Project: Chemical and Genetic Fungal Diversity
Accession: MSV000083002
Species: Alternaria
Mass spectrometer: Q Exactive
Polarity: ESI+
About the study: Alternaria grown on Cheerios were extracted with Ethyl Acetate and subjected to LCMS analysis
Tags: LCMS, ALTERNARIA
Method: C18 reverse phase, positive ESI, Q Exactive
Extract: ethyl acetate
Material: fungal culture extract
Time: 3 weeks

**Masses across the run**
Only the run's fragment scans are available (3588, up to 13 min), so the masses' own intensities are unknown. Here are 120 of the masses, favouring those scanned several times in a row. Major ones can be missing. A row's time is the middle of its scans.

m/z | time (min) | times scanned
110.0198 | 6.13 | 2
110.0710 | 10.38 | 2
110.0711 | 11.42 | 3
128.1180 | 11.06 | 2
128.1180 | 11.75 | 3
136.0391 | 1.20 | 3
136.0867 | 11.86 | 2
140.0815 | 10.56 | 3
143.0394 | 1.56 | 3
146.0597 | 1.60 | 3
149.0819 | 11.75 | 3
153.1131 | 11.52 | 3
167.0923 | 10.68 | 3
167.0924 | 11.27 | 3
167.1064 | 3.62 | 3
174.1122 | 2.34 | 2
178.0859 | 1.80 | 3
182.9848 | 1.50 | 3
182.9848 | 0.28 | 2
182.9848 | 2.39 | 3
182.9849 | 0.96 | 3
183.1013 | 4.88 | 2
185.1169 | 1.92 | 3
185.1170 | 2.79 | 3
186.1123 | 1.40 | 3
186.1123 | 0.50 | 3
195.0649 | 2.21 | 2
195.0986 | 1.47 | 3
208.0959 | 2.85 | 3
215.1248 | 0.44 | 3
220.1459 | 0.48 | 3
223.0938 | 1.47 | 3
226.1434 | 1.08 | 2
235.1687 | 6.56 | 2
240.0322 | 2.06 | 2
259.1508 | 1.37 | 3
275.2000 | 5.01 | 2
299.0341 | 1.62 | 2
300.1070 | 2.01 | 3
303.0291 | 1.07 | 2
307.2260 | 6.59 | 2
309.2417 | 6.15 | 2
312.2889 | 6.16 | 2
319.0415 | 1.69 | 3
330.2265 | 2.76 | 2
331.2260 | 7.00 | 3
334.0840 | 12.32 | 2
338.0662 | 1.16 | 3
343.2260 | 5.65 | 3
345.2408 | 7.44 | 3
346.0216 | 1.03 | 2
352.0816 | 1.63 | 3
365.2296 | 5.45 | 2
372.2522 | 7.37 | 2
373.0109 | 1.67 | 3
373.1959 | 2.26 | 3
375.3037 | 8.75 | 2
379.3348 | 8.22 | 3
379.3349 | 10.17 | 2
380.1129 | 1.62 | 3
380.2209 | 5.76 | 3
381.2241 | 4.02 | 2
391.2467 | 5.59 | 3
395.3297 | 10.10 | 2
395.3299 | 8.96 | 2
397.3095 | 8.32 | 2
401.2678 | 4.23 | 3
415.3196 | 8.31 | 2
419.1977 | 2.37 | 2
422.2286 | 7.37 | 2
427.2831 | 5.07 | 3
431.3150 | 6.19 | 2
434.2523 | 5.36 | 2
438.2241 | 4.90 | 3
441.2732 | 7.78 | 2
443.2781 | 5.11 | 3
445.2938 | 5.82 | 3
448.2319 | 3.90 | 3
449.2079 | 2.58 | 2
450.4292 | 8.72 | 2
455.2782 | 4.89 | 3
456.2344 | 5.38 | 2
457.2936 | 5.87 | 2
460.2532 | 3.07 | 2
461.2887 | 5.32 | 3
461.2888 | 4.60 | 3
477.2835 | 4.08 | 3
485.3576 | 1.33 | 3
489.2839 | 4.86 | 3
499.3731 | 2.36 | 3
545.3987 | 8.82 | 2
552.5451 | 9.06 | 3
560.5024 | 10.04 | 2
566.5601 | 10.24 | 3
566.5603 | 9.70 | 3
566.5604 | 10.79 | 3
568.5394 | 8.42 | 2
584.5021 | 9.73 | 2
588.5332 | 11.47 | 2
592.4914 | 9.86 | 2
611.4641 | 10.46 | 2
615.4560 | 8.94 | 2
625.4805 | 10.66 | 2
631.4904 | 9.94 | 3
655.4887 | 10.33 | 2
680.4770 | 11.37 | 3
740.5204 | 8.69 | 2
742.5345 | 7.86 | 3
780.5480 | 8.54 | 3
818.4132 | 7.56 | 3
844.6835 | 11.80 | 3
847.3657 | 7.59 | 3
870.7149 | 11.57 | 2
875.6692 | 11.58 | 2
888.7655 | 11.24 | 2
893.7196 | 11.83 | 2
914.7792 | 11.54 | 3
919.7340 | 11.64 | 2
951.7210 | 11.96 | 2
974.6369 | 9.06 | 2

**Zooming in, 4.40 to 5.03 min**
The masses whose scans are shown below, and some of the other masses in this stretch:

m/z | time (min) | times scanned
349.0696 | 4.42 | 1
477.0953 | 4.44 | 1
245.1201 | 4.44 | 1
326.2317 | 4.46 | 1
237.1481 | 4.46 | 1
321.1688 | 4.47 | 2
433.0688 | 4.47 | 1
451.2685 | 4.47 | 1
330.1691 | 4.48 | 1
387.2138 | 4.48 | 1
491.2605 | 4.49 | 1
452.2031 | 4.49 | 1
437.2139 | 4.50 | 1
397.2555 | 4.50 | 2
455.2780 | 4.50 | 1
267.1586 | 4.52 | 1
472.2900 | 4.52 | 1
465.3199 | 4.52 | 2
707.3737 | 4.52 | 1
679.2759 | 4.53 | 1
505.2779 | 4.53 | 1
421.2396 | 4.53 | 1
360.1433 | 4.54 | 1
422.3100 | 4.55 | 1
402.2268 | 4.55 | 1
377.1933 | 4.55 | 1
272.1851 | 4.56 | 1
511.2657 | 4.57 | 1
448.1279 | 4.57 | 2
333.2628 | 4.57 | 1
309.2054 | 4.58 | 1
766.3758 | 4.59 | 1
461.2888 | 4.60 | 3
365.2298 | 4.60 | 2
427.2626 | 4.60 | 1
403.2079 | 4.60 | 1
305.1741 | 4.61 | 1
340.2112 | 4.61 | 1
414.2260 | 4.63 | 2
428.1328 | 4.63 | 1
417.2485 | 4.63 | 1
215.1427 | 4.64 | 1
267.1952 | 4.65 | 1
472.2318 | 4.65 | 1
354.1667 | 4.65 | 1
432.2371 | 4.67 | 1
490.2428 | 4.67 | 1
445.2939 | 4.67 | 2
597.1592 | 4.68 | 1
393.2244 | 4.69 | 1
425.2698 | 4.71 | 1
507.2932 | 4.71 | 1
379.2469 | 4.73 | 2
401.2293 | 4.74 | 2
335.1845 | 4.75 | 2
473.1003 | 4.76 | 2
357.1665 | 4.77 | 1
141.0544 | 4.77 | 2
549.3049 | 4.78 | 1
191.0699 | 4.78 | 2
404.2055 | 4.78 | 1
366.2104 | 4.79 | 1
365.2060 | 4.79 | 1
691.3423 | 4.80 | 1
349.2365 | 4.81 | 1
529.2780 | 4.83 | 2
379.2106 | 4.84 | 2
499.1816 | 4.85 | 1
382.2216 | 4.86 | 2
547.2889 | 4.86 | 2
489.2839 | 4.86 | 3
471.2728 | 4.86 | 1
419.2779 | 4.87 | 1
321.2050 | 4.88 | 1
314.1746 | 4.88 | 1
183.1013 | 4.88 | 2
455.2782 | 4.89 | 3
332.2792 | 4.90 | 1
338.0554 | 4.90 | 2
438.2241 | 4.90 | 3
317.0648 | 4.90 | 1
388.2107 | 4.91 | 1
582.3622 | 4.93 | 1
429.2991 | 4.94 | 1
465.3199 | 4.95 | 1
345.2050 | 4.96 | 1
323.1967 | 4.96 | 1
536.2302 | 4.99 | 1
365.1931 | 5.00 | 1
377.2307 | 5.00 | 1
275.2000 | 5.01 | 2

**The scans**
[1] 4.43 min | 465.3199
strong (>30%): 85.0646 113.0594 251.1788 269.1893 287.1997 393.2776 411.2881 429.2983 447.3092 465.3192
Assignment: C27H45O6+; most likely C27H44O6 as [M+H]+. No structure assigned.
Fragment ions: 85.0646 C5H9O+; 113.0594 C6H9O2+; 251.1788 C19H23+; 287.1997 C19H27O2+; 393.2776 C27H37O2+; 411.2881 C27H39O3+ (loss of 3 H2O); 429.2983 C27H41O4+ (loss of 2 H2O); 447.3092 C27H43O5+ (loss of H2O); 465.3192 C27H45O6+ (precursor)

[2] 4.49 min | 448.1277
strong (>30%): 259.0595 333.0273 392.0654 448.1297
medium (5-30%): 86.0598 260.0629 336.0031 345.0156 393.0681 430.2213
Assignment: Precursor loses C4H8 to 392.0654. Small ions: 86.0598 C4H8NO+. Tentative formulas, best first: C18H28NO8P2+, score 0.42.

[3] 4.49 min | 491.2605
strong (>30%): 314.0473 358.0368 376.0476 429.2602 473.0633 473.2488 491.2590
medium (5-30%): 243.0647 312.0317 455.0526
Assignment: Best ion formula, uncertain: C25H40NaO8+. Some main peaks are unassigned, so the spectrum may be mixed.

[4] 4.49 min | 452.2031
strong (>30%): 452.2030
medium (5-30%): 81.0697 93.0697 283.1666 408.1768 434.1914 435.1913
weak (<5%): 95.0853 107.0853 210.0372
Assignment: C24H31NNaO6+; most likely C24H31NO6 as [M+Na]+. No structure assigned.
Fragment ions: 81.0697 C6H9+; 93.0697 C7H9+; 95.0853 C7H11+; 107.0853 C8H11+; 210.0372 C7H9NNaO5+; 283.1666 C17H24NaO2+; 408.1768 C22H27NNaO5+ (loss of C2H4O); 434.1914 C24H29NNaO5+ (loss of H2O); 452.2030 C24H31NNaO6+ (precursor)

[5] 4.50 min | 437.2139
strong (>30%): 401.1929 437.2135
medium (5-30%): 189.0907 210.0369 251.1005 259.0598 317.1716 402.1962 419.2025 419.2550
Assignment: Best ion formula, uncertain: C21H34NaO8+.
Fragment ions: 189.0907 C12H13O2+; 317.1716 C17H26NaO4+; 419.2025 C21H32NaO7+ (loss of H2O); 437.2135 C21H34NaO8+ (precursor)

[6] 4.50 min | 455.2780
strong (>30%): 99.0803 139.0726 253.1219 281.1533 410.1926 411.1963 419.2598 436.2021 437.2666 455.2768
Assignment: Best ion formula, uncertain: C28H39O5+.
Fragment ions: 99.0803 C6H11O+; 253.1219 C17H17O2+; 281.1533 C19H21O2+; 437.2666 C28H37O4+ (loss of H2O); 455.2768 C28H39O5+ (precursor)

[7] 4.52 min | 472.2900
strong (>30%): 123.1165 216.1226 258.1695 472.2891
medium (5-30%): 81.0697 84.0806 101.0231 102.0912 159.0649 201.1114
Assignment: Best ion formula, uncertain: C24H42NO8+. This scan alone may not settle the call.
Fragment ions: 81.0697 C6H9+; 84.0806 C5H10N+; 101.0231 C4H5O3+; 102.0912 C5H12NO+; 123.1165 C9H15+; 159.0649 C7H11O4+; 201.1114 C10H17O4+; 216.1226 C10H18NO4+; 258.1695 C13H24NO4+; 472.2891 C24H42NO8+ (precursor)

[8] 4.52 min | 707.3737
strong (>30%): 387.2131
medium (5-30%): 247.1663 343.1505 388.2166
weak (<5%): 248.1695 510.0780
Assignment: Tentative formulas, best first: C39H56NaO10+, score 0.37.

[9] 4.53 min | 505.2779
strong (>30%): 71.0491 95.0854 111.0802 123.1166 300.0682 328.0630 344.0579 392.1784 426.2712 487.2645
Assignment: Best ion formula, uncertain: C28H41O8+. This scan alone may not settle the call.

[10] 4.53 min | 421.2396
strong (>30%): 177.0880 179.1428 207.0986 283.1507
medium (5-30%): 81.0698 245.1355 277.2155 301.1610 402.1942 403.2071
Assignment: [M+H]+ of C16H32N6O7; a weak lead is COCOCN(COC)c1nc(N(COC)COC)nc(N(COC)COC)n1 or something close to it. Likely class: Organonitrogen compounds.
Fragment ions: 81.0698 C6H9+; 177.0880 C7H9N6+; 179.1428 C12H19O+; 207.0986 C8H11N6O+; 245.1355 C8H17N6O3+; 301.1610 C11H21N6O4+
Ranked candidates for C16H32N6O7 [M+H]+: COCOCN(COC)c1nc(N(COC)COC)nc(N(COC)COC)n1: 0.35; something else: 0.65

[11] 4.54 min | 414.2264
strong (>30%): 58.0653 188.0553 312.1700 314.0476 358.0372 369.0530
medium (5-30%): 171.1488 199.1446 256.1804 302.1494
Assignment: The ion is C24H32NO5+. Another ion of the same compound would help confirm this.

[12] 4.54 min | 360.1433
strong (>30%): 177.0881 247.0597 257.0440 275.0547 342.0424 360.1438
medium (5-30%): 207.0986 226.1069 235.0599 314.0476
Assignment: C19H22NO6+; most likely C19H21NO6 as [M+H]+. No structure assigned.
Fragment ions: 226.1069 C11H16NO4+; 235.0599 C12H11O5+; 247.0597 C13H11O5+; 257.0440 C14H9O5+; 275.0547 C14H11O6+ (loss of C5H11N); 360.1438 C19H22NO6+ (precursor)

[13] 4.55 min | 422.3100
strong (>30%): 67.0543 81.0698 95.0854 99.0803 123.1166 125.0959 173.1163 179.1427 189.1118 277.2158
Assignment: Likely the lipid MG 18:1;O3 (C21H40O7, [M+NH4]+).
Fragment ions: 67.0543 C5H7+; 81.0698 C6H9+; 95.0854 C7H11+; 99.0803 C6H11O+; 123.1166 C9H15+; 125.0959 C8H13O+; 173.1163 C9H17O3+; 179.1427 C12H19O+; 189.1118 C9H17O4+; 277.2158 C18H29O2+

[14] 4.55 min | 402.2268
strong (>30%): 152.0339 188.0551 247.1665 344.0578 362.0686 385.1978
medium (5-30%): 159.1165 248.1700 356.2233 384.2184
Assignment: Small ions: 159.1165 C12H15+.

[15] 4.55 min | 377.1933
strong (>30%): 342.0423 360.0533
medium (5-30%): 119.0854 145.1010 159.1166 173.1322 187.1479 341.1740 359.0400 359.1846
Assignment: Best ion formula, uncertain: C21H29O6+. This scan alone may not settle the call.

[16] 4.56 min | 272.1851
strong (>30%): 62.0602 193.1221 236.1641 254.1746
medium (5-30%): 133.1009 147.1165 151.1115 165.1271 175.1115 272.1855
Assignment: A weak lead: NAE 12:2;O2, C14H25NO4, [M+H]+.
Fragment ions: 62.0602 C2H8NO+; 133.1009 C10H13+; 147.1165 C11H15+; 151.1115 C10H15O+; 165.1271 C11H17O+; 175.1115 C12H15O+; 193.1221 C12H17O2+; 236.1641 C14H22NO2+ (loss of 2 H2O); 254.1746 C14H24NO3+ (loss of H2O); 272.1855 C14H26NO4+ (precursor)

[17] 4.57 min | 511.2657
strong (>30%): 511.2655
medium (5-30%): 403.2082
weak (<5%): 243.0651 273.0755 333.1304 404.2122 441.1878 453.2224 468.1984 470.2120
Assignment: C28H40NaO7+; most likely C28H40O7 as [M+Na]+. No structure assigned.
Fragment ions: 243.0651 C14H11O4+; 273.0755 C15H13O5+; 333.1304 C16H22NaO6+; 403.2082 C21H32NaO6+; 441.1878 C23H30NaO7+ (loss of C5H10); 453.2224 C25H34NaO6+ (loss of C3H6O); 511.2655 C28H40NaO7+ (precursor)

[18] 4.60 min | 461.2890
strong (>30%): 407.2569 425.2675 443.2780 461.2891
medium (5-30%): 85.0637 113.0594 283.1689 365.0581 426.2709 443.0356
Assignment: C27H41O6+; most likely C27H40O6 as [M+H]+. No structure assigned. Likely class: Steroids and steroid derivatives.
Fragment ions: 85.0637 C5H9O+; 113.0594 C6H9O2+; 283.1689 C19H23O2+; 407.2569 C27H35O3+ (loss of 3 H2O); 425.2675 C27H37O4+ (loss of 2 H2O); 443.2780 C27H39O5+ (loss of H2O); 461.2891 C27H41O6+ (precursor)

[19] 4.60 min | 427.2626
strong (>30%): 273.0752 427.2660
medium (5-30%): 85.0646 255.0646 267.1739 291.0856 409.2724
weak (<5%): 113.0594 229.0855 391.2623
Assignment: Small ions: 113.0594 C6H9O2+, 85.0646 C5H9O+.

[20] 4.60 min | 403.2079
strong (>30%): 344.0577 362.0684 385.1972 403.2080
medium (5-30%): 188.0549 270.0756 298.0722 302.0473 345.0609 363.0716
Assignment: C21H32NaO6+; most likely C21H32O6 as [M+Na]+. No structure assigned. Some main peaks are unassigned, so the spectrum may be mixed.

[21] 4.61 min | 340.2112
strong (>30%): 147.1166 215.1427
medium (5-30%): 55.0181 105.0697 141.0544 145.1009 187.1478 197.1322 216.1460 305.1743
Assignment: C18H30NO5+; most likely C18H26O5 as [M+NH4]+. No structure assigned.
Fragment ions: 55.0181 C3H3O+; 105.0697 C8H9+; 141.0544 C7H9O3+; 145.1009 C11H13+; 147.1166 C11H15+; 187.1478 C14H19+; 197.1322 C15H17+; 215.1427 C15H19O+; 305.1743 C18H25O4+ (loss of H2O + NH3)

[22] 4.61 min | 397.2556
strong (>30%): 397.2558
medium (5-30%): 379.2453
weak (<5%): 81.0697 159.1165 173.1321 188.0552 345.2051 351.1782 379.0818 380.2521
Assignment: C20H38NaO6+; most likely C20H38O6 as [M+Na]+. No structure assigned. Likely class: Prenol lipids.
Fragment ions: 81.0697 C6H9+; 159.1165 C12H15+; 173.1321 C13H17+; 379.2453 C20H36NaO5+ (loss of H2O); 397.2558 C20H38NaO6+ (precursor)

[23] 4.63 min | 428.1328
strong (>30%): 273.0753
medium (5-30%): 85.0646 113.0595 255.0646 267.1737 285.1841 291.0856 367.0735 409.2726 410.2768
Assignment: Best ion formula, uncertain: C22H22NO8+. This scan alone may not settle the call.
Fragment ions: 85.0646 C5H9O+; 113.0595 C6H9O2+; 255.0646 C15H11O4+; 273.0753 C15H13O5+; 291.0856 C15H15O6+

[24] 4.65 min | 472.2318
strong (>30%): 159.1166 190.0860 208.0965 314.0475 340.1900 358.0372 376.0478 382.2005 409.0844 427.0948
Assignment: Best ion formula, uncertain: C26H34NO7+.
Fragment ions: 159.1166 C12H15+; 190.0860 C11H12NO2+; 208.0965 C11H14NO3+; 340.1900 C21H26NO3+; 382.2005 C23H28NO4+ (loss of C3H6O3)

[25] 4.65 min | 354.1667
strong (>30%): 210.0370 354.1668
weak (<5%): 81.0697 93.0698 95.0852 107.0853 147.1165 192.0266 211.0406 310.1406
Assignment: Best ion formula, uncertain: C19H25NNaO4+. Another ion of the same compound would help confirm this.

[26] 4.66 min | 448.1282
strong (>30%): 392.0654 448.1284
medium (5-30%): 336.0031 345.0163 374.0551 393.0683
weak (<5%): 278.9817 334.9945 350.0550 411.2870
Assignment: Reads as metal adduct ion.

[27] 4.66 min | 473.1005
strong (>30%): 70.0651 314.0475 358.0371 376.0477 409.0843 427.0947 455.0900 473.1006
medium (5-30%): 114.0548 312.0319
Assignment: C22H21N2O8S+; most likely C22H20N2O8S as [M+H]+. No structure assigned.
Fragment ions: 70.0651 C4H8N+; 114.0548 C5H8NO2+; 312.0319 C16H10NO4S+; 314.0475 C16H12NO4S+; 358.0371 C17H12NO6S+; 376.0477 C17H14NO7S+ (loss of C5H7NO); 409.0843 C21H17N2O5S+ (loss of CH2O2 + H2O); 427.0947 C21H19N2O6S+ (loss of CH2O2); 455.0900 C22H19N2O7S+ (loss of H2O); 473.1006 C22H21N2O8S+ (precursor)

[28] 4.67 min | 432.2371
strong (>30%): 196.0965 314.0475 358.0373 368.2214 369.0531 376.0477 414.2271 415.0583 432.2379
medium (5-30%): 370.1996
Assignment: Best ion formula, uncertain: C24H34NO6+.
Fragment ions: 196.0965 C10H14NO3+; 368.2214 C23H30NO3+ (loss of CH2O2 + H2O); 370.1996 C22H28NO4+ (loss of C2H6O2); 414.2271 C24H32NO5+ (loss of H2O); 432.2379 C24H34NO6+ (precursor)

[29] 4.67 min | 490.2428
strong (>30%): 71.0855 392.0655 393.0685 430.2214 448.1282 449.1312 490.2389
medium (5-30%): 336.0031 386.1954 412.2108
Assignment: Best ion formula, uncertain: C26H36NO8+. This scan alone may not settle the call.
Fragment ions: 71.0855 C5H11+; 386.1954 C22H28NO5+; 412.2108 C24H30NO5+ (loss of C2H6O3); 430.2214 C24H32NO6+ (loss of C2H4O2); 490.2389 C26H36NO8+ (precursor)

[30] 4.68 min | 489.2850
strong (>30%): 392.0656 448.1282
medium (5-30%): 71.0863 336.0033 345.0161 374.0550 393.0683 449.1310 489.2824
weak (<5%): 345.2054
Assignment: Best ion formula, uncertain: C28H41O7+. This scan alone may not settle the call. Some main peaks are unassigned, so the spectrum may be mixed.

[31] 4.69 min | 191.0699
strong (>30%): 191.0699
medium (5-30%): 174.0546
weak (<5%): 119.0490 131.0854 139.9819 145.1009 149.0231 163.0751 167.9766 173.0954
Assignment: The ion is C11H11O3+. This scan alone may not settle the call.

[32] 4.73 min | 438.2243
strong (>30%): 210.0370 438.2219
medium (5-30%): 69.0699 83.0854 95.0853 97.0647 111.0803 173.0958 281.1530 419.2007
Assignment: C24H33NNaO5+; most likely C24H33NO5 as [M+Na]+. No structure assigned. This scan alone may not settle the call.
Fragment ions: 69.0699 C5H9+; 83.0854 C6H11+; 95.0853 C7H11+; 97.0647 C6H9O+; 111.0803 C7H11O+; 173.0958 C12H13O+; 210.0370 C7H9NNaO5+; 281.1530 C19H21O2+; 438.2219 C24H33NNaO5+ (precursor)

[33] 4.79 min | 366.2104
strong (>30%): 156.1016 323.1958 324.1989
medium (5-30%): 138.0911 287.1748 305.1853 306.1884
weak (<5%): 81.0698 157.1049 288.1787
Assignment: Small ions: 156.1016 C8H14NO2+, 138.0911 C8H12NO+.

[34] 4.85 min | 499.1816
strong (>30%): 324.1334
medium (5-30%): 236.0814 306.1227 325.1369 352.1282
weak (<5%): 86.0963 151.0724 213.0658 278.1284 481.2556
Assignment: No confident match or formula.

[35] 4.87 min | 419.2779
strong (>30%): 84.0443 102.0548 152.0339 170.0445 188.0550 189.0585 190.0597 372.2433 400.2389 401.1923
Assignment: Best ion formula, uncertain: C25H39O5+. Some main peaks are unassigned, so the spectrum may be mixed.

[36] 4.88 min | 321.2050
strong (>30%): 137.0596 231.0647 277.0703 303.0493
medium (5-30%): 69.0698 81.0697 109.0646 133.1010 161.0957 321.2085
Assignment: Best ion formula, uncertain: C19H29O4+.

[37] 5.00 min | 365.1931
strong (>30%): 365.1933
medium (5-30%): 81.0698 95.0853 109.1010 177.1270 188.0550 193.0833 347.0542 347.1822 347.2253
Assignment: Best ion formula, uncertain: C23H26NO3+. What was isolated is the M+1 isotope of that ion.

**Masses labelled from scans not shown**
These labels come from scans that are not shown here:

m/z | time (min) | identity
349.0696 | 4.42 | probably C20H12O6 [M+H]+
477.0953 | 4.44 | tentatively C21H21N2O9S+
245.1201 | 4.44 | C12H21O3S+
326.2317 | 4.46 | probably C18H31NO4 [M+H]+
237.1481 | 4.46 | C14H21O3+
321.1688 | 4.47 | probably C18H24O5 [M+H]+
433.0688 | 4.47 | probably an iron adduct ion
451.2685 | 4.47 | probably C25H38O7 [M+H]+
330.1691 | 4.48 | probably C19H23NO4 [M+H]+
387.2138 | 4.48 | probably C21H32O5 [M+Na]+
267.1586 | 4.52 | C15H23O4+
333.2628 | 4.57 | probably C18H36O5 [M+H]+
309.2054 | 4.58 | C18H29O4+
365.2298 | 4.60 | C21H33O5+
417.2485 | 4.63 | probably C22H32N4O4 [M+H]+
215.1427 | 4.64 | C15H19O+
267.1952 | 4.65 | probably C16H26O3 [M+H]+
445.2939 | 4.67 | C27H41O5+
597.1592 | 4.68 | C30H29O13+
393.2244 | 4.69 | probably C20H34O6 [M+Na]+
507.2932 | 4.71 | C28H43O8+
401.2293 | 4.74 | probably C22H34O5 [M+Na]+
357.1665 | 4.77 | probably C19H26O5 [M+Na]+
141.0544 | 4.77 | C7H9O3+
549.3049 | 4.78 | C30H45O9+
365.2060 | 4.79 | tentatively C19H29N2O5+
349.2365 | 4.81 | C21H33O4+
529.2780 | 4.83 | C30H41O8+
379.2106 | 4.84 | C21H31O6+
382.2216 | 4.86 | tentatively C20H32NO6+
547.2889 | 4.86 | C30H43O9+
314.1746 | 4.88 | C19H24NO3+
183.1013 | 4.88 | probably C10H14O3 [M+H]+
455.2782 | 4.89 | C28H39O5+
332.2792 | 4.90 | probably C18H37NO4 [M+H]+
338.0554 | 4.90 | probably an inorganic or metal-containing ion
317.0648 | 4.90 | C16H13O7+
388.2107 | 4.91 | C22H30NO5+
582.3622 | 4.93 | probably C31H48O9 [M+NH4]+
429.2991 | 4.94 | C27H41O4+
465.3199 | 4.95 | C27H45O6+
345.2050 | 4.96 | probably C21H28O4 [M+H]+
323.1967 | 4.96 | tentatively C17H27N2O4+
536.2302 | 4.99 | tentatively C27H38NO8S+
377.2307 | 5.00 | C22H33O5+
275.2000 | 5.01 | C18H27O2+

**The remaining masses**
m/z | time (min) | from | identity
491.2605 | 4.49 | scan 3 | tentatively C25H40NaO8+ (the spectrum may be mixed)
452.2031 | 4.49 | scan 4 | probably C24H31NO6 [M+Na]+
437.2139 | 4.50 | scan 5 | tentatively C21H34NaO8+
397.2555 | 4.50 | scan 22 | probably C20H38O6 [M+Na]+
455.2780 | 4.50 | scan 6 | tentatively C28H39O5+
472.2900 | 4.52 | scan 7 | tentatively C24H42NO8+
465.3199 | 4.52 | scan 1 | probably C27H44O6 [M+H]+
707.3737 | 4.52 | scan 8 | unknown
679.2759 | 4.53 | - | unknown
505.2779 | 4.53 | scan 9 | tentatively C28H41O8+
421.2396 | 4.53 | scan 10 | tentatively COCOCN(COC)c1nc(N(COC)COC)nc(N(COC)COC)n1 or an isomer, C16H32N6O7 [M+H]+, usually a lab contaminant
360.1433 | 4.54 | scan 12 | probably C19H21NO6 [M+H]+
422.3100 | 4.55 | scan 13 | likely MG 18:1;O3, C21H40O7 [M+NH4]+
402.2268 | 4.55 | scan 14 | unknown
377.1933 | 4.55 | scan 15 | tentatively C21H29O6+
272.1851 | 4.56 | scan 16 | tentatively NAE 12:2;O2, C14H25NO4 [M+H]+
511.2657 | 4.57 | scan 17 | probably C28H40O7 [M+Na]+
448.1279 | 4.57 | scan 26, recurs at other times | probably a metal adduct ion (perhaps background, or a peak's tail)
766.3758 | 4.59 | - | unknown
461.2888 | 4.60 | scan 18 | probably C27H40O6 [M+H]+
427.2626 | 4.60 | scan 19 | unknown
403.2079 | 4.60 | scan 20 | probably C21H32O6 [M+Na]+ (the spectrum may be mixed)
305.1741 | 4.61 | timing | probably [M+H-H2O]+ of the molecule that gives 340.2112 (C18H26O5)
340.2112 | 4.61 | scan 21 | probably C18H26O5 [M+NH4]+
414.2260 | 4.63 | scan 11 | probably C24H32NO5+
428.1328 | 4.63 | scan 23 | tentatively C22H22NO8+
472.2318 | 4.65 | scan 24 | tentatively C26H34NO7+
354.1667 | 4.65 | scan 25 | tentatively C19H25NNaO4+
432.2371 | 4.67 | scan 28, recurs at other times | tentatively C24H34NO6+ (perhaps background, or a peak's tail)
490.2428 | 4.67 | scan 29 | tentatively C26H36NO8+
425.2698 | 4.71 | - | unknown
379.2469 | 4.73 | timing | probably [M+H]+ of the molecule that gives 401.2293 (C22H34O5)
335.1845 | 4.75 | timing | probably [M+H]+ of the molecule that gives 357.1665 (C19H26O5)
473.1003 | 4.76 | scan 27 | probably C22H20N2O8S [M+H]+
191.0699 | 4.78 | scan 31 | probably C11H11O3+
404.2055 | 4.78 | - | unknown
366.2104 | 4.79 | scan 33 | unknown
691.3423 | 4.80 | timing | probably [2M+Na]+ of the molecule that gives 357.1665 (C19H26O5)
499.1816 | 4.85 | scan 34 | unknown
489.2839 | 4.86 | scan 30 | tentatively C28H41O7+ (the spectrum may be mixed)
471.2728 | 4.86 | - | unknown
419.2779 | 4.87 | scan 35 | tentatively C25H39O5+ (the spectrum may be mixed)
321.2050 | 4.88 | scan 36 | tentatively C19H29O4+
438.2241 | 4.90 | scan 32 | probably C24H33NO5 [M+Na]+
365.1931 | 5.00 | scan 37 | perhaps an isotope peak of C23H26NO3+

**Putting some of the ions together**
- At 4.61 min, 2 masses probably come from one molecule, C18H26O5: 340.2112 [M+NH4]+ and 305.1741 [M+H-H2O]+.
- At 4.74 min, 2 masses probably come from one molecule, C22H34O5: 401.2293 [M+Na]+ and 379.2469 [M+H]+.
- At 4.77 min, 3 masses probably come from one molecule, C19H26O5: 357.1665 [M+Na]+, 335.1845 [M+H]+ and 691.3423 [2M+Na]+.